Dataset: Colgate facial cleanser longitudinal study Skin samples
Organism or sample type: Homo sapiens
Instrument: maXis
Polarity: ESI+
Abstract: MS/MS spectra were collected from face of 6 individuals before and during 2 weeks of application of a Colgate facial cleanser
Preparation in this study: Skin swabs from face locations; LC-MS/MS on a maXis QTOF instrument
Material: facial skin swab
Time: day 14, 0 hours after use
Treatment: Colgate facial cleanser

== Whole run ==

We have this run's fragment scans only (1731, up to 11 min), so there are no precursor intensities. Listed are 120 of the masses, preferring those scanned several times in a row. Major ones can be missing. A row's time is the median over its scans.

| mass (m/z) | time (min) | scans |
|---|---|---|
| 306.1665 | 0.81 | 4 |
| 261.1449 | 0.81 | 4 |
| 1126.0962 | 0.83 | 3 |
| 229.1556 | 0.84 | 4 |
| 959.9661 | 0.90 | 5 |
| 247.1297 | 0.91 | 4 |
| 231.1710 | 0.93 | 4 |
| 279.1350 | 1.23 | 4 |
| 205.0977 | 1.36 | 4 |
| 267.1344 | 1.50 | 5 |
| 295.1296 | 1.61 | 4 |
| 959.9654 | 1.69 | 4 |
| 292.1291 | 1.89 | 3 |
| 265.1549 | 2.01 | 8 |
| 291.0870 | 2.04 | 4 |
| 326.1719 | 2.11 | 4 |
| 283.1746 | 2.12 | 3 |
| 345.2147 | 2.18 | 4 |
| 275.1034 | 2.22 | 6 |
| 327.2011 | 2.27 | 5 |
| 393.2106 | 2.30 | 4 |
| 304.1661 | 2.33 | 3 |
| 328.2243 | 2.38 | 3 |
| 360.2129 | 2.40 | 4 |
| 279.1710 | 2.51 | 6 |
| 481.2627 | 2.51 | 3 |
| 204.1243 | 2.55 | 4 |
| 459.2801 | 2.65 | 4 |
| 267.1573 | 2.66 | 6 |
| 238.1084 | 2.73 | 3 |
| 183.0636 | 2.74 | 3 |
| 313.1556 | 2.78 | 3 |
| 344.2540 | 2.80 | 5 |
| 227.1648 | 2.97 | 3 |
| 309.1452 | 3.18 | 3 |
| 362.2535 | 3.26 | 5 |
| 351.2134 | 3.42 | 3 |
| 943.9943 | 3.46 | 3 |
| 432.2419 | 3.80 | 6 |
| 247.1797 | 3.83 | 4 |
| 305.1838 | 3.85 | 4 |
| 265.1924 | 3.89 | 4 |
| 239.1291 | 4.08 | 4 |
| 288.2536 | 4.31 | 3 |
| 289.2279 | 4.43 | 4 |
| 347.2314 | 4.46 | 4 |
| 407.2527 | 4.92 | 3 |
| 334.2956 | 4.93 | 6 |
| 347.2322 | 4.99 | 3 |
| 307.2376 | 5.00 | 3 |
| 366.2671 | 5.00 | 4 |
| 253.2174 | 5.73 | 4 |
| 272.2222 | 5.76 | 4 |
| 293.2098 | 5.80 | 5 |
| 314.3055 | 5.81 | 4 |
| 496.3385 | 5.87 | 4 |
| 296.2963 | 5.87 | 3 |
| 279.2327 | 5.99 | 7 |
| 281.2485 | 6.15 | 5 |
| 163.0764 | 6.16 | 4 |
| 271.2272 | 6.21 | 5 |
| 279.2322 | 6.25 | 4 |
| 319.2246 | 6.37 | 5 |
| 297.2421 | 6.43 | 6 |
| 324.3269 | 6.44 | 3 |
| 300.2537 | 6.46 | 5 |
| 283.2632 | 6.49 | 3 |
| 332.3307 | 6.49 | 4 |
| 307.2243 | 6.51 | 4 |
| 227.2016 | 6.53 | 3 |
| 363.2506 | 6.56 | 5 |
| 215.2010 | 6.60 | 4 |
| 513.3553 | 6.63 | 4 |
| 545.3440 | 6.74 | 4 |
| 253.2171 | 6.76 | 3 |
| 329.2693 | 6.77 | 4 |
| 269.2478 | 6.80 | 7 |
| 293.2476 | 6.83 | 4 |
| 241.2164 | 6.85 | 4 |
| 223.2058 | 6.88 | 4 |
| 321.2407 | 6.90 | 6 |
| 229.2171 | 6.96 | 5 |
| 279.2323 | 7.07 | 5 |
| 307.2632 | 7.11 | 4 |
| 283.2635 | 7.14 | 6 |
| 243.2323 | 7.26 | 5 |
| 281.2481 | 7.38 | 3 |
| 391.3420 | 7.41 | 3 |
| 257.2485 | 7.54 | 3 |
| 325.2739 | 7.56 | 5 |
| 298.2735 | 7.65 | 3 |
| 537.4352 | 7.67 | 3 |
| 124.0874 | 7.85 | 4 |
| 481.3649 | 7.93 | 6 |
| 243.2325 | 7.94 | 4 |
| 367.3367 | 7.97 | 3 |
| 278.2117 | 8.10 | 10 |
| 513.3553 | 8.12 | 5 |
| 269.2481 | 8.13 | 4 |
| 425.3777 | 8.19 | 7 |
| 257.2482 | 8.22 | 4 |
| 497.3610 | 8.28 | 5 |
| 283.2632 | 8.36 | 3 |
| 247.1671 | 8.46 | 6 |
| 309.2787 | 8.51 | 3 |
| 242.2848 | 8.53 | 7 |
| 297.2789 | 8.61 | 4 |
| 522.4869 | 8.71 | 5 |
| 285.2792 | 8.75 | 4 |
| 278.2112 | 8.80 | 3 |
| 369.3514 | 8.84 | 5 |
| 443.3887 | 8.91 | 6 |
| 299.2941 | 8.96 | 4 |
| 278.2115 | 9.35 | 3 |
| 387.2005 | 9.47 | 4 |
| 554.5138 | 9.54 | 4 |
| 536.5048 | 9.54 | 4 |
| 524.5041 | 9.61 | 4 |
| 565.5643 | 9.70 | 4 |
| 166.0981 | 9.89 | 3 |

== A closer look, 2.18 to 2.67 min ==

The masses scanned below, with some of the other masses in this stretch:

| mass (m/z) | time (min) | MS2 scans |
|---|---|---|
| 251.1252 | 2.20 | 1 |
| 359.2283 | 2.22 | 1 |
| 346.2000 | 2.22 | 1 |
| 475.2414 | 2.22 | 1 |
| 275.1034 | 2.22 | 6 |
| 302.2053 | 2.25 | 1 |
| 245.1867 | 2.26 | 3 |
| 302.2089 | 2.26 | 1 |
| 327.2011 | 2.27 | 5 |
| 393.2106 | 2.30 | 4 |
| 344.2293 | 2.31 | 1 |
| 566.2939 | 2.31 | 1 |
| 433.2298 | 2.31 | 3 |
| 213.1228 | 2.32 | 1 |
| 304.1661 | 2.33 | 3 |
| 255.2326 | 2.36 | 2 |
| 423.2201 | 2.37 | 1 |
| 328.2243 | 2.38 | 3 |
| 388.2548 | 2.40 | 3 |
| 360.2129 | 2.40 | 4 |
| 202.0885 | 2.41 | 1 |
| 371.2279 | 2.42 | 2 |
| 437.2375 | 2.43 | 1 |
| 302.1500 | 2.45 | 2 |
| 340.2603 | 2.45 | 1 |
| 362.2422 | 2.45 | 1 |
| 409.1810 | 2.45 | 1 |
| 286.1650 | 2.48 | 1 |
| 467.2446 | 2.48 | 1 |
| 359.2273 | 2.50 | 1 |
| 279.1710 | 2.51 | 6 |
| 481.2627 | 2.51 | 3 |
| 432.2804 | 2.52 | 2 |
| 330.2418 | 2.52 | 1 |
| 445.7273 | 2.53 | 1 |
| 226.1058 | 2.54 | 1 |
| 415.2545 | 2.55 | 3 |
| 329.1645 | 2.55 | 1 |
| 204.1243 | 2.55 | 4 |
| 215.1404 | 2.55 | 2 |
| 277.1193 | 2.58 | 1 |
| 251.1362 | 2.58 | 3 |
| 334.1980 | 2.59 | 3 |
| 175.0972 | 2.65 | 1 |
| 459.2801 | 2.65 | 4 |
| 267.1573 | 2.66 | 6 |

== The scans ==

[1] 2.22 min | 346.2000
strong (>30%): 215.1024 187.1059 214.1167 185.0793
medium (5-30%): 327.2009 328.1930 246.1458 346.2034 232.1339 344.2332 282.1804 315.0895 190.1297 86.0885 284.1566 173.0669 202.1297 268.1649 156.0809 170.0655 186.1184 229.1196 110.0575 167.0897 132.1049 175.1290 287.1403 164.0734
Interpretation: Tentative composition C20H28NO4+. Some main peaks are unassigned, so the spectrum may be mixed.

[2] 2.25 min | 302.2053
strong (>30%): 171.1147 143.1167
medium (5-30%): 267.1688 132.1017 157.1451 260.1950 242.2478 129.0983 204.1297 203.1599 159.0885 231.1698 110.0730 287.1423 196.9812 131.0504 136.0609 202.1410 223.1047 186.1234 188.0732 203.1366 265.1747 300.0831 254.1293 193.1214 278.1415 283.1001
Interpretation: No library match. No formula scored well. Precursor loses H2O + NH3 to 267.1688, C2H2O to 260.1950.

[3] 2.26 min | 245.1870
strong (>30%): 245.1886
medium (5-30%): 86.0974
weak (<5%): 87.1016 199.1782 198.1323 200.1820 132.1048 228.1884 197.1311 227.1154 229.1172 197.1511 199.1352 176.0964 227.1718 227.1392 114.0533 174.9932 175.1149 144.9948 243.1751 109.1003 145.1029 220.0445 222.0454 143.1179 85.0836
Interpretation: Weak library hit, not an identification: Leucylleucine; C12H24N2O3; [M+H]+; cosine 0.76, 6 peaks. Formula candidates: C12H25N2O3+, score 0.11. Fragments with one fitting formula: 86.0974 C5H12N+. Possible markers: 86.0974 (leucine or isoleucine immonium).

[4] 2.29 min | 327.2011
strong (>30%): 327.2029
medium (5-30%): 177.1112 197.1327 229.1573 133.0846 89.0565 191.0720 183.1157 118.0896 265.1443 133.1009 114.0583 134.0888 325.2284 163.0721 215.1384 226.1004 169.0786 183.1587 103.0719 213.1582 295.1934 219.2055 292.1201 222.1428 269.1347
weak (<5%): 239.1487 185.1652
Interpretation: [M+H]+ of C14H30O8; best candidate, uncertain: heptaethylene glycol, OCCOCCOCCOCCOCCOCCOCCO.

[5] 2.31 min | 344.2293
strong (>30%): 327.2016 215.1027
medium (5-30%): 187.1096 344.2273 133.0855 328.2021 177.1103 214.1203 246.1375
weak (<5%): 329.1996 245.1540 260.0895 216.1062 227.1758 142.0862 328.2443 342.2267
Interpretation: Elutes with scan 4, and the two masses fit one molecule, C14H30O8, as [M+H]+ there and [M+NH4]+ here. [M+NH4]+ of C14H30O8; best candidate, uncertain: heptaethylene glycol, OCCOCCOCCOCCOCCOCCOCCO. This scan alone may not settle the call. Estimated probability 0.55.
Possible structures for C14H30O8 [M+NH4]+ (probability): 0.55 heptaethylene glycol, OCCOCCOCCOCCOCCOCCOCCO; 0.45 other
Peaks: 133.0855 C6H13O3+; 327.2016 C14H31O8+ loss of NH3; 344.2273 C14H34NO8+ (precursor)

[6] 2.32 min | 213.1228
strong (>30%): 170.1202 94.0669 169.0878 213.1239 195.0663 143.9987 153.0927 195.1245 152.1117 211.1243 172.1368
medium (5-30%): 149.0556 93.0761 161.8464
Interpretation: Tentative composition C10H17N2O3+. This spectrum alone may not be enough to confirm it. Some main peaks are unassigned, so the spectrum may be mixed.

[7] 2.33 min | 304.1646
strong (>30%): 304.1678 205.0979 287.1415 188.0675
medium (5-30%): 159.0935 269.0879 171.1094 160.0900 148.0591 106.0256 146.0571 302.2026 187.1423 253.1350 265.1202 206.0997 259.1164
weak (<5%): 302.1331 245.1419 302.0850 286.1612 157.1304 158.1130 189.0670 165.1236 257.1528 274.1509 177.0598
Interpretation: [M+H]+ of C16H21N3O3; a weak lead is Val-trp, CC(C)C(N)C(=O)NC(Cc1c[nH]c2ccccc12)C(=O)O or something close to it.

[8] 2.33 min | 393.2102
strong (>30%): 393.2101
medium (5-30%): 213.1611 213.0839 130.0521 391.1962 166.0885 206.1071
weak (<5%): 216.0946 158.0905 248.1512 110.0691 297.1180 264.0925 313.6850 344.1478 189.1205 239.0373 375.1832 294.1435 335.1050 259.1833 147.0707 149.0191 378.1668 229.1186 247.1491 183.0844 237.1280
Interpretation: Ion formula C16H34NaO9+; adduct and structure open. This ion alone may not settle the call.

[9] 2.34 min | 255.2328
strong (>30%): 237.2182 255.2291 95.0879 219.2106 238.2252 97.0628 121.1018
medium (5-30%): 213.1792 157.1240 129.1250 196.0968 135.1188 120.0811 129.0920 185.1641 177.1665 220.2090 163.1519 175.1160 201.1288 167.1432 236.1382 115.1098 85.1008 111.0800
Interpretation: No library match. No formula scored well. Precursor loses 2 H2O to 219.2106. Fragments with one fitting formula: 129.0920 C7H13O2+, 85.1008 C6H13+.

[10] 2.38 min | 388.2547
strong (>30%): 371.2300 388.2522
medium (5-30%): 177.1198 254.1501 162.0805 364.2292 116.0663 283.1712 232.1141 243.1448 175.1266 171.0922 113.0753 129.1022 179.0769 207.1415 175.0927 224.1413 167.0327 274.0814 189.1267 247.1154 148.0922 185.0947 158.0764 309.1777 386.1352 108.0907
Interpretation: Ion formula C16H38NO9+; adduct and structure open. This scan alone may not settle the call.

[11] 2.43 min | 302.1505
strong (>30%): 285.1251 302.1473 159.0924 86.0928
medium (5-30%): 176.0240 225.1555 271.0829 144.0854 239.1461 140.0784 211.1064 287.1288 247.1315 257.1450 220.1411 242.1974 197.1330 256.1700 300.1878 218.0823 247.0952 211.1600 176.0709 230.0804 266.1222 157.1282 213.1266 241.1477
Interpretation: Ion formula C16H20N3O3+; adduct and structure open. This scan alone may not settle the call.

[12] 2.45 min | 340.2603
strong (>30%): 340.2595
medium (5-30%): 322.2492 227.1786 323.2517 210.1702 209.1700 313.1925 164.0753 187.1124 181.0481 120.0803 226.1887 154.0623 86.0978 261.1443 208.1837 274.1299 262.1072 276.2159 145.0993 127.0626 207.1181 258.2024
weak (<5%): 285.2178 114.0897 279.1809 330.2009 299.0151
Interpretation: Tentative composition C18H34N3O3+. This scan alone may not settle the call.

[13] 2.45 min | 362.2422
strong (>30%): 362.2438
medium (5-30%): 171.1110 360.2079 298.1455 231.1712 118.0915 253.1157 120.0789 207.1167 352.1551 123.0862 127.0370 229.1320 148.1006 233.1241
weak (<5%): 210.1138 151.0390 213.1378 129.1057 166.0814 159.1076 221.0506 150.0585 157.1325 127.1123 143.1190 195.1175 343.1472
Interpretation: Tentative composition C18H33N3NaO3+. This ion alone may not settle the call.

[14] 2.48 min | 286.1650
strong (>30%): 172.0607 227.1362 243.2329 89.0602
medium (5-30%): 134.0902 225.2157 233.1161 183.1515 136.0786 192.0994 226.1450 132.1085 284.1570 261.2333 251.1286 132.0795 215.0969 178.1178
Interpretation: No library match. No formula scored well. Precursor loses H2O + NH3 to 251.1286, C2H4O2 to 226.1450. Fragments with one fitting formula: 89.0602 C4H9O2+. Possible markers: 89.0602 (polyethylene glycol unit).

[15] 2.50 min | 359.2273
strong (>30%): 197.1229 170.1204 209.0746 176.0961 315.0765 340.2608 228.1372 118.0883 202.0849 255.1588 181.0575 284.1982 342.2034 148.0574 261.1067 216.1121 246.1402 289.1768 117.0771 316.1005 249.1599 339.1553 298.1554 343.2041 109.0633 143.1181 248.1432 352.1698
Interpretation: Tentative composition C16H31N4O5+. This spectrum alone may not be enough to confirm it.

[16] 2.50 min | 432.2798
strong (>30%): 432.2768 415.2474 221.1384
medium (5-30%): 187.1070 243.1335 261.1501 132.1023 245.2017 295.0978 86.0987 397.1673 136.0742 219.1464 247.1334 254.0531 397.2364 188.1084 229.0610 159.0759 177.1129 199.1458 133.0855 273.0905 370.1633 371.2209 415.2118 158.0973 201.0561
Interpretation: Ion formula C18H42NO10+; adduct and structure open. This scan alone may not settle the call.

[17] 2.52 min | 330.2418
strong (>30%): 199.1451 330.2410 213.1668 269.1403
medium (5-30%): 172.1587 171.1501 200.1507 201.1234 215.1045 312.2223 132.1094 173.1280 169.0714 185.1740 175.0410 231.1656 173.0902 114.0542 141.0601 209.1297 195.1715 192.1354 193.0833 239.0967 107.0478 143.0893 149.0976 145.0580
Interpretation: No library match. No formula scored well. Fragments with one fitting formula: 171.1501 C9H19N2O+.

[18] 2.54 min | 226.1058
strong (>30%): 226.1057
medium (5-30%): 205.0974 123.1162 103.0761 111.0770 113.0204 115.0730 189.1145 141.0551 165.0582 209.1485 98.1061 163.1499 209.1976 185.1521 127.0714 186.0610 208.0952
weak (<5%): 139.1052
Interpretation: Tentative composition C9H17NNaO4+. This ion alone may not settle the call.

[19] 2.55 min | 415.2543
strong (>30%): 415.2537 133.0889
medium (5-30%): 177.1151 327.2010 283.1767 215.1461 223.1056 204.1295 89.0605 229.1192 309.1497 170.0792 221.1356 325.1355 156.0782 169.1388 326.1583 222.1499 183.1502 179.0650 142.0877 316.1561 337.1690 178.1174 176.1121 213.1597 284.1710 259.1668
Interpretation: Tentative composition C18H39O10+.

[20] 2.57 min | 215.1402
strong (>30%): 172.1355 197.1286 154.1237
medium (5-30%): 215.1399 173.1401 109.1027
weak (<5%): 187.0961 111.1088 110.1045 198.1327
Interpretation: Tentative composition C10H19N2O3+. This scan alone may not settle the call. Some main peaks are unassigned, so the spectrum may be mixed.

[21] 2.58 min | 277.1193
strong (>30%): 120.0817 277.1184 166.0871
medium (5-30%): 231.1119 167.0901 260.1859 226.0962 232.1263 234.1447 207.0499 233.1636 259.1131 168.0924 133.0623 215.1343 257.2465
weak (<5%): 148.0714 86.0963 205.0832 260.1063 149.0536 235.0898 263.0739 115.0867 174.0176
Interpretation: Tentative composition C14H17N2O4+. Estimated probability 0.60. Class: Carboxylic acids and derivatives.
Peaks: 86.0963 C5H12N+ loss of C9H5NO4; 120.0817 C8H10N+ loss of C6H7NO4; 166.0871 C9H12NO2+ loss of C5H5NO2; 231.1119 C13H15N2O2+ loss of CH2O2; 277.1184 C14H17N2O4+ (precursor)

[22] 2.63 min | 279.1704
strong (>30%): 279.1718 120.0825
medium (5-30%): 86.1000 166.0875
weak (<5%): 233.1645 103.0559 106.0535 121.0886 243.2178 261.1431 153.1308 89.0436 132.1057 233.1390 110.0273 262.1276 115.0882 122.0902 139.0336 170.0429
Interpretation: Ion formula C15H23N2O3+; adduct and structure open. This scan alone may not settle the call.

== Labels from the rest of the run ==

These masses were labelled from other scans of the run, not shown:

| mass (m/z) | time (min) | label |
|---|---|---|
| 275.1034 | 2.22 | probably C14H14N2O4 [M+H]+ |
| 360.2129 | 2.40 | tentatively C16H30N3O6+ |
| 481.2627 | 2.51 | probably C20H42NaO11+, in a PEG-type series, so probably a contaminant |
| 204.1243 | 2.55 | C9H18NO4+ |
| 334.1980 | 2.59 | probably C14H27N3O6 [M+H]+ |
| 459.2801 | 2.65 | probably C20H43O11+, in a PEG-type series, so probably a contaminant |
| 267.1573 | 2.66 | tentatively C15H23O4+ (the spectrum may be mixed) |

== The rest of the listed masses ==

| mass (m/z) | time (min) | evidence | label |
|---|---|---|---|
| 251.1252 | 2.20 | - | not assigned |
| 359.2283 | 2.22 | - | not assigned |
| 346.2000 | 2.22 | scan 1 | tentatively C20H28NO4+ (the spectrum may be mixed) |
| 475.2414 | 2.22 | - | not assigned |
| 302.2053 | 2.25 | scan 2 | not assigned |
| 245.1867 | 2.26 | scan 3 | not assigned |
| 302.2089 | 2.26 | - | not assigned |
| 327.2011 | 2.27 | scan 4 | tentatively heptaethylene glycol, C14H30O8 [M+H]+, usually a lab contaminant |
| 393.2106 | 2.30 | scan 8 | probably C16H34NaO9+, in a PEG-type series, so probably a contaminant |
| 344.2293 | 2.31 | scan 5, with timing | probably [M+NH4]+ of the molecule that gives 327.2011 (tentatively heptaethylene glycol), usually a lab contaminant |
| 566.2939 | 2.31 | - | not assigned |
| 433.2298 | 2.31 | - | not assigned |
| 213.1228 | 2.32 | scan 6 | tentatively C10H17N2O3+ (the spectrum may be mixed) |
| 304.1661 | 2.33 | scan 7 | tentatively Val-trp or an isomer, C16H21N3O3 [M+H]+ |
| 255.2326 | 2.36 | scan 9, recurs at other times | not assigned (perhaps background, or a peak's tail) |
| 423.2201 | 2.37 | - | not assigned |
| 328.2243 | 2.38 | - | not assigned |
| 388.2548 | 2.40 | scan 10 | probably C16H38NO9+ |
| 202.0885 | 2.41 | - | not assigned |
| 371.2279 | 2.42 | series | probably an ethoxylated polymer, one of a series with steps of C2H4O |
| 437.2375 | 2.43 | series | probably an ethoxylated polymer, one of a series with steps of C2H4O |
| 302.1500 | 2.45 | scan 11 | probably C16H20N3O3+ |
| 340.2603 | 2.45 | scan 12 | tentatively C18H34N3O3+ |
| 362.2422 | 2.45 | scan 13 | tentatively C18H33N3NaO3+ |
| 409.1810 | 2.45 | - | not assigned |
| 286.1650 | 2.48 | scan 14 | not assigned |
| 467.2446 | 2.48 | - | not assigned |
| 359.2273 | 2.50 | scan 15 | tentatively C16H31N4O5+ |
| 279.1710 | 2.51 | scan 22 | probably C15H23N2O3+ |
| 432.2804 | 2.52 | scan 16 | probably C18H42NO10+ |
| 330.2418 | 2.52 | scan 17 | not assigned |
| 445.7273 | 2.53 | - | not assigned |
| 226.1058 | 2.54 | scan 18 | tentatively C9H17NNaO4+ |
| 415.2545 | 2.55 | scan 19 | tentatively C18H39O10+, in a PEG-type series, so probably a contaminant |
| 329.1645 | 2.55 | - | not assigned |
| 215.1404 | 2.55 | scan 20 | tentatively C10H19N2O3+ (the spectrum may be mixed) |
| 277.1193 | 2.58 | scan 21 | tentatively C14H17N2O4+ |
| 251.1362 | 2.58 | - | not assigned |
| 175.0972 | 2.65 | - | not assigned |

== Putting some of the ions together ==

- At 2.27 min, 2 masses probably come from one molecule, tentatively heptaethylene glycol (C14H30O8), usually a lab contaminant: 327.2011 [M+H]+ and 344.2293 [M+NH4]+.